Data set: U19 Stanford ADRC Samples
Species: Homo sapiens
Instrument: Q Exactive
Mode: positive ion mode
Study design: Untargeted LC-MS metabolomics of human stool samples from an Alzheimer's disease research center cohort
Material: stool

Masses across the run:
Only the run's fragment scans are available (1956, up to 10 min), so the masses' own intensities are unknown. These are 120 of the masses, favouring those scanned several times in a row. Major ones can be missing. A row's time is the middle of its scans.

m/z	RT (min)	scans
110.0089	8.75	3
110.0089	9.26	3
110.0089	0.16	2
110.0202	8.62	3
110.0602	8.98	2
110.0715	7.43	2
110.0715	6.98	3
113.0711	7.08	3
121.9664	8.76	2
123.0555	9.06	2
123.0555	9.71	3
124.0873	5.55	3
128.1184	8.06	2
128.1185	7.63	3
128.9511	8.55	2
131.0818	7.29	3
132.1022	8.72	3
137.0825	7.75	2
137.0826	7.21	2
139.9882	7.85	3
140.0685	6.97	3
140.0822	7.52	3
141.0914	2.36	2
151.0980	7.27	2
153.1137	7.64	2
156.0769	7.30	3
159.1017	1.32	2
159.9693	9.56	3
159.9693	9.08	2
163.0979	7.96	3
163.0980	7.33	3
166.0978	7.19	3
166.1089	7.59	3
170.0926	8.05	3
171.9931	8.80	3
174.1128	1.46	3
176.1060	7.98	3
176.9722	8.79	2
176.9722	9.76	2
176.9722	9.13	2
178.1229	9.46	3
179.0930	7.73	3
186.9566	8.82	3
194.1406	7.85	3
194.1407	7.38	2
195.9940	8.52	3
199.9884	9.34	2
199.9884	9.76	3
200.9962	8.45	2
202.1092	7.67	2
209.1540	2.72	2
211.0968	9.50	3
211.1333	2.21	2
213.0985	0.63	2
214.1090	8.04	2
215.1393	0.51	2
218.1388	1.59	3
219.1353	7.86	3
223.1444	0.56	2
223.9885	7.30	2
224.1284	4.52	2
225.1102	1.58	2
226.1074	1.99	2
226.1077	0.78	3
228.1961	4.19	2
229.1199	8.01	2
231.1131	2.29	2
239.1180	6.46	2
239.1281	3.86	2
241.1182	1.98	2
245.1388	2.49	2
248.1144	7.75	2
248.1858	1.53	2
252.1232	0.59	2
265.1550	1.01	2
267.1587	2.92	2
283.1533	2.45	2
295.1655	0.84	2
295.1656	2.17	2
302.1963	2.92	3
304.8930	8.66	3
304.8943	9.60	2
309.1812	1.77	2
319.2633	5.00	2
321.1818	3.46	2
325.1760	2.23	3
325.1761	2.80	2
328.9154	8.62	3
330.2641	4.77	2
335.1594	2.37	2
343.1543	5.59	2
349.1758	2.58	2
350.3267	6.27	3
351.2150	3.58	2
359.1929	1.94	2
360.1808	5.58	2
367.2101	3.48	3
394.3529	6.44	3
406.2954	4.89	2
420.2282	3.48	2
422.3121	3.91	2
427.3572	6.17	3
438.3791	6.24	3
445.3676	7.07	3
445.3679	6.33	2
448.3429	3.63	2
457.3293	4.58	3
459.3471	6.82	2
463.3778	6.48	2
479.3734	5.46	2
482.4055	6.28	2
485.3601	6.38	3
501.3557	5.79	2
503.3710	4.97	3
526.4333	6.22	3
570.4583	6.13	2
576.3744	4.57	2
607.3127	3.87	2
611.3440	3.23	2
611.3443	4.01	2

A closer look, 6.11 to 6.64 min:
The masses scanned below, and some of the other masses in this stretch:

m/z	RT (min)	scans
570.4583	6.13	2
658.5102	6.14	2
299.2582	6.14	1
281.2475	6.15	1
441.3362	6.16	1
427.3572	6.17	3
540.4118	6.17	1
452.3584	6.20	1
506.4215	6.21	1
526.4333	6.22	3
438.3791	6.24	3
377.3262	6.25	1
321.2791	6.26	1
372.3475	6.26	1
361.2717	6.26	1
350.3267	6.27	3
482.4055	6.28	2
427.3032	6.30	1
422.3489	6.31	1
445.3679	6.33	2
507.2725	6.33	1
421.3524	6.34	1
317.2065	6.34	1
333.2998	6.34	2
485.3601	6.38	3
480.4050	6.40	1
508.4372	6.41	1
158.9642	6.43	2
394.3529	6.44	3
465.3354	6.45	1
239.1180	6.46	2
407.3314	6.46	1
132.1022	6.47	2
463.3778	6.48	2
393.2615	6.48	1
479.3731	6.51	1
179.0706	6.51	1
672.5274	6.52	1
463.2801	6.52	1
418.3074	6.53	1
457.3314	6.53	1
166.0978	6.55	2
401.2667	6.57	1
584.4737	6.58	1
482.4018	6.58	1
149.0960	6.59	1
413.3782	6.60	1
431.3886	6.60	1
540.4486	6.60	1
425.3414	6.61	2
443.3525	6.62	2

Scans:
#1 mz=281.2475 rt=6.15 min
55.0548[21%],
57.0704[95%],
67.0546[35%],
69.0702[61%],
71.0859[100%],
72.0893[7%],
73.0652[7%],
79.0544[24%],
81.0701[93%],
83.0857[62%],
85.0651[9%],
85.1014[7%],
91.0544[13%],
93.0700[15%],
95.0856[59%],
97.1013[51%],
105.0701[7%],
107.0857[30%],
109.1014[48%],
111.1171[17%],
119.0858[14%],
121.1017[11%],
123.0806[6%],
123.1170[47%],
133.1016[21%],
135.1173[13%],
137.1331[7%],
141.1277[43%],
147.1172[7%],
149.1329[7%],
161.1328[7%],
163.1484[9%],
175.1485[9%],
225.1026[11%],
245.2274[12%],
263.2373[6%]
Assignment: Ion formula C18H33O2+; adduct and structure open. Likely class: Fatty Acyls.
Peaks:
- 55.0548 = C4H7+
- 57.0704 = C4H9+
- 67.0546 = C5H7+
- 69.0702 = C5H9+
- 71.0859 = C5H11+
- 73.0652 = C4H9O+
- 79.0544 = C6H7+
- 81.0701 = C6H9+
- 83.0857 = C6H11+ (loss of C12H22O2)
- 85.0651 = C5H9O+ (loss of C13H24O)
- 85.1014 = C6H13+ (loss of C12H20O2)
- 91.0544 = C7H7+
- 93.0700 = C7H9+ (loss of C11H24O2)
- 95.0856 = C7H11+ (loss of C11H22O2)
- 97.1013 = C7H13+ (loss of C11H20O2)
- 105.0701 = C8H9+
- 107.0857 = C8H11+ (loss of C10H22O2)
- 109.1014 = C8H13+ (loss of C10H20O2)
- 111.1171 = C8H15+ (loss of C10H18O2)
- 119.0858 = C9H11+
- 121.1017 = C9H13+ (loss of C9H20O2)
- 123.0806 = C8H11O+ (loss of C10H22O)
- 123.1170 = C9H15+ (loss of C9H18O2)
- 133.1016 = C10H13+
- 135.1173 = C10H15+ (loss of C8H18O2)
- 137.1331 = C10H17+ (loss of C8H16O2)
- 141.1277 = C9H17O+ (loss of C9H16O)
- 147.1172 = C11H15+
- 149.1329 = C11H17+ (loss of C7H16O2)
- 163.1484 = C12H19+ (loss of C6H14O2)
- 245.2274 = C18H29+ (loss of 2 H2O)
- 263.2373 = C18H31O+ (loss of H2O)

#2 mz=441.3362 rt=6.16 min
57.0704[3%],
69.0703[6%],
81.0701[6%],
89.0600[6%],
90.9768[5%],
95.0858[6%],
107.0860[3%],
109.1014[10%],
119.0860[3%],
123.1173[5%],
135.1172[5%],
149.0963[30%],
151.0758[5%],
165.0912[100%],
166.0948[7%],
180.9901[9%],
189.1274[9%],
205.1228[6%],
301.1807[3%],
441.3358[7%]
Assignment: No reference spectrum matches. Tentative formulas, best first: C29H45O3+, score 0.76. Assuming C29H45O3+: assigned ions: 205.1228 C13H17O2+, 189.1274 C13H17O+, 165.0912 C10H13O2+, 151.0758 C9H11O2+, 149.0963 C10H13O+, 135.1172 C10H15+, 123.1173 C9H15+, 109.1014 C8H13+, 95.0858 C7H11+, 81.0701 C6H9+, 69.0703 C5H9+.

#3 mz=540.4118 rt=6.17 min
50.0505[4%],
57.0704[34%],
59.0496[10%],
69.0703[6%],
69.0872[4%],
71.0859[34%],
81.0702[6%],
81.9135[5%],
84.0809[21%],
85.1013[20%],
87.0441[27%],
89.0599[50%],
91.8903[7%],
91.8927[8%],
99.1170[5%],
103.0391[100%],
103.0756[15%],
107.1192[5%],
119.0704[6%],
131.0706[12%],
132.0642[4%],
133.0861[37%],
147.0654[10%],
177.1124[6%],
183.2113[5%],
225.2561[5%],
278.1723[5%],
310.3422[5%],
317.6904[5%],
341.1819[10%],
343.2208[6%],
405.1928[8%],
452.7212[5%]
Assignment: Ion formula C27H58NO9+; adduct and structure open. Likely class: Carboxylic acids and derivatives.
Peaks:
- 57.0704 = C4H9+
- 59.0496 = C3H7O+
- 69.0703 = C5H9+
- 71.0859 = C5H11+
- 81.0702 = C6H9+
- 85.1013 = C6H13+
- 87.0441 = C4H7O2+
- 89.0599 = C4H9O2+
- 99.1170 = C7H15+
- 103.0391 = C4H7O3+
- 103.0756 = C5H11O2+
- 119.0704 = C5H11O3+
- 131.0706 = C6H11O3+
- 133.0861 = C6H13O3+
- 147.0654 = C6H11O4+
- 177.1124 = C8H17O4+
- 183.2113 = C13H27+
- 341.1819 = C14H29O9+ (loss of C13H29N)

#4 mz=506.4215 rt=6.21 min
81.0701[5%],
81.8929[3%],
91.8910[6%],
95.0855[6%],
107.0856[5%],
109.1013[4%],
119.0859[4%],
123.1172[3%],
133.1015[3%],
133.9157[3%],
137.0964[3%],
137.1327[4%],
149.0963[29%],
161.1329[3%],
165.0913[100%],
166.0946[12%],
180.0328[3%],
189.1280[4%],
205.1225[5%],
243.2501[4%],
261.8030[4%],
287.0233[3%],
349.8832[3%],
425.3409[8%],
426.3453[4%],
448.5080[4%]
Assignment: C31H56NO4+; most likely C31H52O4 as [M+NH4]+. No structure assigned. Likely class: Prenol lipids. A better scan would help confirm this.
Peaks:
- 81.0701 = C6H9+
- 95.0855 = C7H11+
- 107.0856 = C8H11+
- 109.1013 = C8H13+
- 119.0859 = C9H11+
- 149.0963 = C10H13O+
- 165.0913 = C10H13O2+
- 205.1225 = C13H17O2+
- 425.3409 = C29H45O2+

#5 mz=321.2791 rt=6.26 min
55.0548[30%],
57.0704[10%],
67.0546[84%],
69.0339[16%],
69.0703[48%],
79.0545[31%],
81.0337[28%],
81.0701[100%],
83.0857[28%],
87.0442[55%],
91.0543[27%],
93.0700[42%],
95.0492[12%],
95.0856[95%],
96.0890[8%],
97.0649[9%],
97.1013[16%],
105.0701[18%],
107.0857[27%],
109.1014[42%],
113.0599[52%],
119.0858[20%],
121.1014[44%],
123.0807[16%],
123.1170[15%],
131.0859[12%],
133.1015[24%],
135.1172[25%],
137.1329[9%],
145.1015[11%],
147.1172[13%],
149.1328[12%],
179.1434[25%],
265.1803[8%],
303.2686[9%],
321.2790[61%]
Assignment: Ion formula C21H37O2+; adduct and structure open.
Peaks:
- 55.0548 = C4H7+
- 57.0704 = C4H9+
- 67.0546 = C5H7+
- 69.0339 = C4H5O+
- 69.0703 = C5H9+
- 79.0545 = C6H7+
- 81.0337 = C5H5O+
- 81.0701 = C6H9+
- 83.0857 = C6H11+
- 87.0442 = C4H7O2+
- 91.0543 = C7H7+
- 93.0700 = C7H9+
- 95.0492 = C6H7O+
- 95.0856 = C7H11+
- 97.0649 = C6H9O+
- 97.1013 = C7H13+
- 105.0701 = C8H9+
- 107.0857 = C8H11+
- 109.1014 = C8H13+
- 113.0599 = C6H9O2+
- 119.0858 = C9H11+
- 121.1014 = C9H13+
- 123.0807 = C8H11O+ (loss of C13H26O)
- 123.1170 = C9H15+ (loss of C12H22O2)
- 131.0859 = C10H11+
- 133.1015 = C10H13+ (loss of C11H24O2)
- 135.1172 = C10H15+ (loss of C11H22O2)
- 137.1329 = C10H17+ (loss of C11H20O2)
- 145.1015 = C11H13+
- 147.1172 = C11H15+ (loss of C10H22O2)
- 149.1328 = C11H17+ (loss of C10H20O2)
- 179.1434 = C12H19O+ (loss of C9H18O)
- 303.2686 = C21H35O+ (loss of H2O)
- 321.2790 = C21H37O2+ precursor

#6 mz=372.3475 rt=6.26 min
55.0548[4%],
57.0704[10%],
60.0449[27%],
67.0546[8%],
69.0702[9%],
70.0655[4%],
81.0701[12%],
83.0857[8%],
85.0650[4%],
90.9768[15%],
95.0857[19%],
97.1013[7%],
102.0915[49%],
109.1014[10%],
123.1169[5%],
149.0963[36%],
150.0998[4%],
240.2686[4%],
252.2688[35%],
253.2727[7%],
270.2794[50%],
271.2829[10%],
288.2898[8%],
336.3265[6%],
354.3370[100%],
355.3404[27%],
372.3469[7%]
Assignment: Probably Cer 22:0;O2, C22H45NO3, as [M+H]+.
Peaks:
- 55.0548 = C4H7+
- 57.0704 = C4H9+
- 60.0449 = C2H6NO+
- 67.0546 = C5H7+
- 69.0702 = C5H9+
- 70.0655 = C4H8N+
- 81.0701 = C6H9+
- 83.0857 = C6H11+
- 85.0650 = C5H9O+
- 95.0857 = C7H11+
- 97.1013 = C7H13+
- 102.0915 = C5H12NO+
- 109.1014 = C8H13+
- 123.1169 = C9H15+
- 149.0963 = C10H13O+
- 252.2688 = C17H34N+ (loss of C5H12O3)
- 270.2794 = C17H36NO+ (loss of C5H10O2)
- 288.2898 = C17H38NO2+ (loss of C5H8O)
- 336.3265 = C22H42NO+ (loss of 2 H2O)
- 354.3370 = C22H44NO2+ (loss of H2O)
- 372.3469 = C22H46NO3+ precursor

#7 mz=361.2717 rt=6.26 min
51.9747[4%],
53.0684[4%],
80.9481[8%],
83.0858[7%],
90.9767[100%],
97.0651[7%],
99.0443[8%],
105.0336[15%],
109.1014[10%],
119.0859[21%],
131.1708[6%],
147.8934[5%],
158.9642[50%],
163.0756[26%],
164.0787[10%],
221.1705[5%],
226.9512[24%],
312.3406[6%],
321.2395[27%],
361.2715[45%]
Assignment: Ion formula C21H38NaO3+; adduct and structure open. Another ion of the same compound would help confirm this. Much of the strong signal is not assigned to this ion.

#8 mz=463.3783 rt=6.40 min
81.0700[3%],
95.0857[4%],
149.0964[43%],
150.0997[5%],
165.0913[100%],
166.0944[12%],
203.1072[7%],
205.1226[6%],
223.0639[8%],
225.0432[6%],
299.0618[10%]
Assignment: C29H51O4+; most likely C29H50O4 as [M+H]+. No structure assigned. Likely class: Prenol lipids.
Peaks:
- 95.0857 = C7H11+
- 149.0964 = C10H13O+
- 165.0913 = C10H13O2+
- 203.1072 = C13H15O2+
- 205.1226 = C13H17O2+

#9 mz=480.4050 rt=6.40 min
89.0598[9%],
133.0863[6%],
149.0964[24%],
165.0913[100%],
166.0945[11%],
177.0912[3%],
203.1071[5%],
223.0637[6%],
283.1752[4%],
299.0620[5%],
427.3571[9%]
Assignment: Appears at about the same time as scan 8, and the two masses fit one molecule, C29H50O4, as [M+H]+ there and [M+NH4]+ here. The ion is then C29H54NO4+.
Peaks:
- 149.0964 = C10H13O+
- 165.0913 = C10H13O2+
- 203.1071 = C13H15O2+
- 427.3571 = C29H47O2+ (loss of 2 H2O + NH3)
Structure candidates for C29H50O4 [M+NH4]+, most likely first:
- Cc1c(C)c2c(c(C)c1O)CC(O)C(C)(CCCC(C)CCCC(C)CCCC(C)CO)O2 (in silico) 0.07
- Cc1c(C)c2c(c(C)c1O)CCC(C)(CCCC(C)CC(O)CC(C)CCCC(C)(C)O)O2 0.05
- Cc1c(C)c2c(c(C)c1O)CC(OO)C(C)(CCCC(C)CCCC(C)CCCC(C)C)O2 0.04
- Cc1c(C)c2c(c(C)c1O)CCC(C)(CCCC(C)CCCC(C)(O)CCCC(C)(C)O)O2 0.04
- something else 0.80

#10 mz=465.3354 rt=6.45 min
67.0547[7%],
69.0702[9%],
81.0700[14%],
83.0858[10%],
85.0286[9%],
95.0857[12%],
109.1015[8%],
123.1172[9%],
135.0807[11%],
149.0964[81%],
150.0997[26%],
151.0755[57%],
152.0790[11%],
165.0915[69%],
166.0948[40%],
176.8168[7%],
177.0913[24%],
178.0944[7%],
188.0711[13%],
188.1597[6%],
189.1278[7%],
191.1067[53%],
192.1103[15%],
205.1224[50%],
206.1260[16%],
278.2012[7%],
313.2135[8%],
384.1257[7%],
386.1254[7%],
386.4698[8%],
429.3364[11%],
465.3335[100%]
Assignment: Ion formula probably C29H46NaO3+. Another ion of the same compound would help confirm this.
Peaks:
- 67.0547 = C5H7+
- 69.0702 = C5H9+
- 81.0700 = C6H9+
- 83.0858 = C6H11+
- 85.0286 = C4H5O2+
- 95.0857 = C7H11+
- 109.1015 = C8H13+
- 123.1172 = C9H15+
- 135.0807 = C9H11O+
- 149.0964 = C10H13O+
- 151.0755 = C9H11O2+
- 165.0915 = C10H13O2+
- 177.0913 = C11H13O2+
- 189.1278 = C13H17O+
- 191.1067 = C12H15O2+
- 205.1224 = C13H17O2+
- 313.2135 = C19H30NaO2+ (loss of C10H16O)
- 429.3364 = C28H45O3+ (loss of CHNa)
- 465.3335 = C29H46NaO3+ precursor

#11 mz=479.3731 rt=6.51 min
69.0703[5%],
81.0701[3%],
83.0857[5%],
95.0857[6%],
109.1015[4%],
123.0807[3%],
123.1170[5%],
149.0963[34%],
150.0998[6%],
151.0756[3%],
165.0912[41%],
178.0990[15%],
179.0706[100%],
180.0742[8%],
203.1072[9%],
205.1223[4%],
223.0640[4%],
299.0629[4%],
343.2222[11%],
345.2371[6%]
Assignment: Ion formula probably C29H51O5+.
Peaks:
- 69.0703 = C5H9+
- 83.0857 = C6H11+
- 95.0857 = C7H11+
- 123.1170 = C9H15+
- 149.0963 = C10H13O+
- 165.0912 = C10H13O2+
- 178.0990 = C11H14O2+•
- 179.0706 = C10H11O3+
- 203.1072 = C13H15O2+

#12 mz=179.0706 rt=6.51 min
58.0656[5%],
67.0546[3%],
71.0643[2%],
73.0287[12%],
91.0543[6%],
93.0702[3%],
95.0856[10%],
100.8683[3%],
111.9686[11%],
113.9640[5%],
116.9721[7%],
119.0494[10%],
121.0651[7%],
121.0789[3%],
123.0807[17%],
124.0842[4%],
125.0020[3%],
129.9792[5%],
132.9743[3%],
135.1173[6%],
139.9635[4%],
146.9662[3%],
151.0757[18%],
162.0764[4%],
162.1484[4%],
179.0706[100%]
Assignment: Ion formula C10H11O3+; adduct and structure open.
Peaks:
- 67.0546 = C5H7+ (loss of C5H4O3)
- 73.0287 = C3H5O2+ (loss of C7H6O)
- 91.0543 = C7H7+ (loss of C3H4O3)
- 93.0702 = C7H9+ (loss of C3H2O3)
- 95.0856 = C7H11+ (loss of C3O3)
- 119.0494 = C8H7O+ (loss of C2H4O2)
- 121.0651 = C8H9O+ (loss of C2H2O2)
- 123.0807 = C8H11O+ (loss of C2O2)
- 151.0757 = C9H11O2+ (loss of CO)
- 179.0706 = C10H11O3+ precursor

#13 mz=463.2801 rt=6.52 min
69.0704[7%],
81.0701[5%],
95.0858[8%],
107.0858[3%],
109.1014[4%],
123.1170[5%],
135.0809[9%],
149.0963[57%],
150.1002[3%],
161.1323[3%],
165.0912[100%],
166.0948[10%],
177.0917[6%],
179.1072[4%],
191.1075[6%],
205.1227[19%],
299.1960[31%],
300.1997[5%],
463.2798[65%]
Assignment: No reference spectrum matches. Tentative formulas, best first: C25H39N2O6+, score 0.34. By mass alone: 149.0963 C10H13O+, 135.0809 C9H11O+, 95.0858 C7H11+, 81.0701 C6H9+, 69.0704 C5H9+.

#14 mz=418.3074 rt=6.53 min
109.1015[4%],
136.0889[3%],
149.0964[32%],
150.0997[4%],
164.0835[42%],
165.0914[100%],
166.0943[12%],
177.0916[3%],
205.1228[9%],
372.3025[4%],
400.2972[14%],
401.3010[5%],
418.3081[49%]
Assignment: Formula only (level 4): C24H39N3O3, [M+H]+.
Peaks:
- 149.0964 = C10H13O+
- 164.0835 = C10H12O2+•
- 165.0914 = C10H13O2+
- 205.1228 = C13H17O2+
- 372.3025 = C23H38N3O+ (loss of CH2O2)
- 400.2972 = C24H38N3O2+ (loss of H2O)
- 418.3081 = C24H40N3O3+ precursor

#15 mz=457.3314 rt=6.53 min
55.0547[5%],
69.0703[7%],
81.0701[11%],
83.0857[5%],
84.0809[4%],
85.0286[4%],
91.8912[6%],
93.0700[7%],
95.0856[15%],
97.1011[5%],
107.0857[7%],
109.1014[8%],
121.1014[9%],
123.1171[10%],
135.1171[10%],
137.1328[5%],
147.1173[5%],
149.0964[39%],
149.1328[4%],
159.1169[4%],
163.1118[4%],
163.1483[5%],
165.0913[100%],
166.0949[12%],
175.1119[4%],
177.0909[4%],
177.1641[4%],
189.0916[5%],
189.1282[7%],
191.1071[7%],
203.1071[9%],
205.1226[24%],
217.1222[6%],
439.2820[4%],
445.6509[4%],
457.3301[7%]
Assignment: Ion formula C29H45O4+; adduct and structure open. Likely class: Prenol lipids.
Peaks:
- 55.0547 = C4H7+
- 69.0703 = C5H9+
- 81.0701 = C6H9+
- 83.0857 = C6H11+
- 93.0700 = C7H9+
- 95.0856 = C7H11+
- 97.1011 = C7H13+
- 107.0857 = C8H11+
- 109.1014 = C8H13+
- 121.1014 = C9H13+
- 123.1171 = C9H15+
- 135.1171 = C10H15+
- 137.1328 = C10H17+
- 147.1173 = C11H15+
- 149.0964 = C10H13O+
- 159.1169 = C12H15+
- 163.1118 = C11H15O+
- 163.1483 = C12H19+
- 165.0913 = C10H13O2+
- 177.0909 = C11H13O2+
- 177.1641 = C13H21+
- 189.0916 = C12H13O2+
- 189.1282 = C13H17O+
- 191.1071 = C12H15O2+
- 203.1071 = C13H15O2+
- 205.1226 = C13H17O2+
- 217.1222 = C14H17O2+
- 457.3301 = C29H45O4+ precursor

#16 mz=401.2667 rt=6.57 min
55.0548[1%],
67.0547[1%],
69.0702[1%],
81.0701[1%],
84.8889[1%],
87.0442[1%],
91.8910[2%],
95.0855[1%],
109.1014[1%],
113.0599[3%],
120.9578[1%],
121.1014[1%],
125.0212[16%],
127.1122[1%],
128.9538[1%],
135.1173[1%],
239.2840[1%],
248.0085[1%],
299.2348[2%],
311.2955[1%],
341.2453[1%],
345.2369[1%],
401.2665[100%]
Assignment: C23H38NaO4+; most likely C23H38O4 as [M+Na]+. No structure assigned.
Peaks:
- 69.0702 = C5H9+
- 81.0701 = C6H9+
- 87.0442 = C4H7O2+
- 95.0855 = C7H11+
- 109.1014 = C8H13+
- 113.0599 = C6H9O2+
- 121.1014 = C9H13+
- 125.0212 = C4H6NaO3+
- 127.1122 = C8H15O+
- 135.1173 = C10H15+
- 299.2348 = C19H32NaO+ (loss of C4H6O3)
- 341.2453 = C21H34NaO2+ (loss of C2H4O2)
- 401.2665 = C23H38NaO4+ precursor
Structure candidates for C23H38O4 [M+Na]+, most likely first:
- Persenone A, CCCCCC=CCC=CCCCCCC=CC(=O)CC(O)COC(C)=O 0.11
- CCC=CC=CC=CCCCCCCCCC1(C)CC(C)(CC(=O)O)OO1 0.08
- something else 0.81

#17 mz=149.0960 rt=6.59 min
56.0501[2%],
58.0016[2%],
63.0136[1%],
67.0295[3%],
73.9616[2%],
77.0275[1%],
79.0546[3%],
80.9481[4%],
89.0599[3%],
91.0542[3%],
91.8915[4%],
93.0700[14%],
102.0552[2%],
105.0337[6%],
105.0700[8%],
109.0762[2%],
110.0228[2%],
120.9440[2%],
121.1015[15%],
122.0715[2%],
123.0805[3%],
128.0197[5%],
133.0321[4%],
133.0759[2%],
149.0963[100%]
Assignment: Ion formula probably C10H13O+.
Peaks:
- 79.0546 = C6H7+ (loss of C4H6O)
- 91.0542 = C7H7+ (loss of C3H6O)
- 93.0700 = C7H9+ (loss of C3H4O)
- 105.0337 = C7H5O+ (loss of C3H8)
- 105.0700 = C8H9+ (loss of C2H4O)
- 121.1015 = C9H13+ (loss of CO)
- 123.0805 = C8H11O+ (loss of C2H2)
- 149.0963 = C10H13O+ precursor

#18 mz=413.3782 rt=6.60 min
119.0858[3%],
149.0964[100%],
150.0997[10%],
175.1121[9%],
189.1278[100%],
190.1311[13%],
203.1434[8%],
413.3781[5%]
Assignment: Ion formula C29H49O+; adduct and structure open. Likely class: Prenol lipids.
Peaks:
- 149.0964 = C10H13O+
- 175.1121 = C12H15O+
- 189.1278 = C13H17O+
- 203.1434 = C14H19O+
- 413.3781 = C29H49O+ precursor

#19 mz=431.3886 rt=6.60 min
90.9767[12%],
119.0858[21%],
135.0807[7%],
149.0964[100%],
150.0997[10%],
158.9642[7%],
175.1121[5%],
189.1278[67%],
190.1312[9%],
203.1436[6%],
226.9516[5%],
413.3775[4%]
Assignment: Ion formula C29H51O2+; adduct and structure open.
Peaks:
- 119.0858 = C9H11+
- 135.0807 = C9H11O+
- 149.0964 = C10H13O+
- 175.1121 = C12H15O+
- 189.1278 = C13H17O+
- 203.1436 = C14H19O+
- 413.3775 = C29H49O+ (loss of H2O)

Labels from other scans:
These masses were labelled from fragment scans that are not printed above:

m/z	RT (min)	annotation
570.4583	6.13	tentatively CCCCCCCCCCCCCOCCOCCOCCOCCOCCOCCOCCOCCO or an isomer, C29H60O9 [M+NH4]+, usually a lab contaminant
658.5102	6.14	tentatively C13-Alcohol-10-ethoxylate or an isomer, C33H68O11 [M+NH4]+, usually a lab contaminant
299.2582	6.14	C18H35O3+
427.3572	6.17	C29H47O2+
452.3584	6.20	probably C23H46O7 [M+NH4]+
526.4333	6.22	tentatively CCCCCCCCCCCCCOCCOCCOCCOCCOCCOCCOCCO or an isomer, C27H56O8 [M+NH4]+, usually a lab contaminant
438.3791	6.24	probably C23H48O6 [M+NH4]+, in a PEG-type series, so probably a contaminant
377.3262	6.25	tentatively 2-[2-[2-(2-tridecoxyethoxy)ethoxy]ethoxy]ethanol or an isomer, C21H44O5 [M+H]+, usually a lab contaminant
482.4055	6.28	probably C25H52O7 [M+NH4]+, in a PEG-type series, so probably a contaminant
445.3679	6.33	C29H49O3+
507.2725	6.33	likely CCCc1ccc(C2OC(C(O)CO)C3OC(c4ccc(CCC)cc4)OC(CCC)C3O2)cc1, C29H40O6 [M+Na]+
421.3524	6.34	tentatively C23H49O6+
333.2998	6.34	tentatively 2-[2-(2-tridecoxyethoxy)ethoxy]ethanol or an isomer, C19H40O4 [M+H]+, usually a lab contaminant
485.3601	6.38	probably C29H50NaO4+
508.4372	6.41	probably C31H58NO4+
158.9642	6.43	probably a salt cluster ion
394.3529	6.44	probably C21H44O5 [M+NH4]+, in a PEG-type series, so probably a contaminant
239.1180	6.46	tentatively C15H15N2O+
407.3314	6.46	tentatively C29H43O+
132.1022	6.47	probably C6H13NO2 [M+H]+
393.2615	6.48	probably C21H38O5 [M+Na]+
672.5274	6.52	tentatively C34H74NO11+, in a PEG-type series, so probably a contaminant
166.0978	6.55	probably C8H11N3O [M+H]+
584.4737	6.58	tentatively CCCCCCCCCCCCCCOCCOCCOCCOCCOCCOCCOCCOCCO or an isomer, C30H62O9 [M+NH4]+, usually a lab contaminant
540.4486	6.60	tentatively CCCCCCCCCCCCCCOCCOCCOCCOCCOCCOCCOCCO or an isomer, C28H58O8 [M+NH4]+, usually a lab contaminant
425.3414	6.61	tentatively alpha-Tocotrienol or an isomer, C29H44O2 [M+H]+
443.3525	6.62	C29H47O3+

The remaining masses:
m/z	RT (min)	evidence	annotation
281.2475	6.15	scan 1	C18H33O2+
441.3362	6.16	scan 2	no label
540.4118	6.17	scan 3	C27H58NO9+
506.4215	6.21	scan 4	probably C31H52O4 [M+NH4]+
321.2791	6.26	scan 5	C21H37O2+
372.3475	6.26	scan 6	likely Cer 22:0;O2, C22H45NO3 [M+H]+
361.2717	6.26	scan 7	probably C21H38NaO3+ (the spectrum may be mixed)
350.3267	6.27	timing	probably [M+NH4]+ of the molecule that gives 333.2998 (tentatively 2-[2-(2-tridecoxyethoxy)ethoxy]ethanol or an isomer), usually a lab contaminant
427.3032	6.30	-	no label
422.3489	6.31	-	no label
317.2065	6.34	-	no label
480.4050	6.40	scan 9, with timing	probably [M+NH4]+ of the molecule that gives 463.3778 (C29H50O4)
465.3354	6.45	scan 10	tentatively C29H46NaO3+
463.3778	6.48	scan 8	probably C29H50O4 [M+H]+
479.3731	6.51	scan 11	tentatively C29H51O5+
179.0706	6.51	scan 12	C10H11O3+
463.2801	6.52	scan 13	no label
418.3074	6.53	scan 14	probably C24H39N3O3 [M+H]+
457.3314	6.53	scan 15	C29H45O4+
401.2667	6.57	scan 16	probably C23H38O4 [M+Na]+
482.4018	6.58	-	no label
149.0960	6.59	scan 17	tentatively C10H13O+
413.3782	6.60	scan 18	C29H49O+
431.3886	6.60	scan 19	C29H51O2+

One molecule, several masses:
- At 6.34 min, 2 masses probably come from one molecule, tentatively 2-[2-(2-tridecoxyethoxy)ethoxy]ethanol or an isomer (C19H40O4), usually a lab contaminant: 333.2998 [M+H]+ and 350.3267 [M+NH4]+.
- At 6.48 min, 2 masses probably come from one molecule, C29H50O4: 463.3778 [M+H]+ and 480.4050 [M+NH4]+.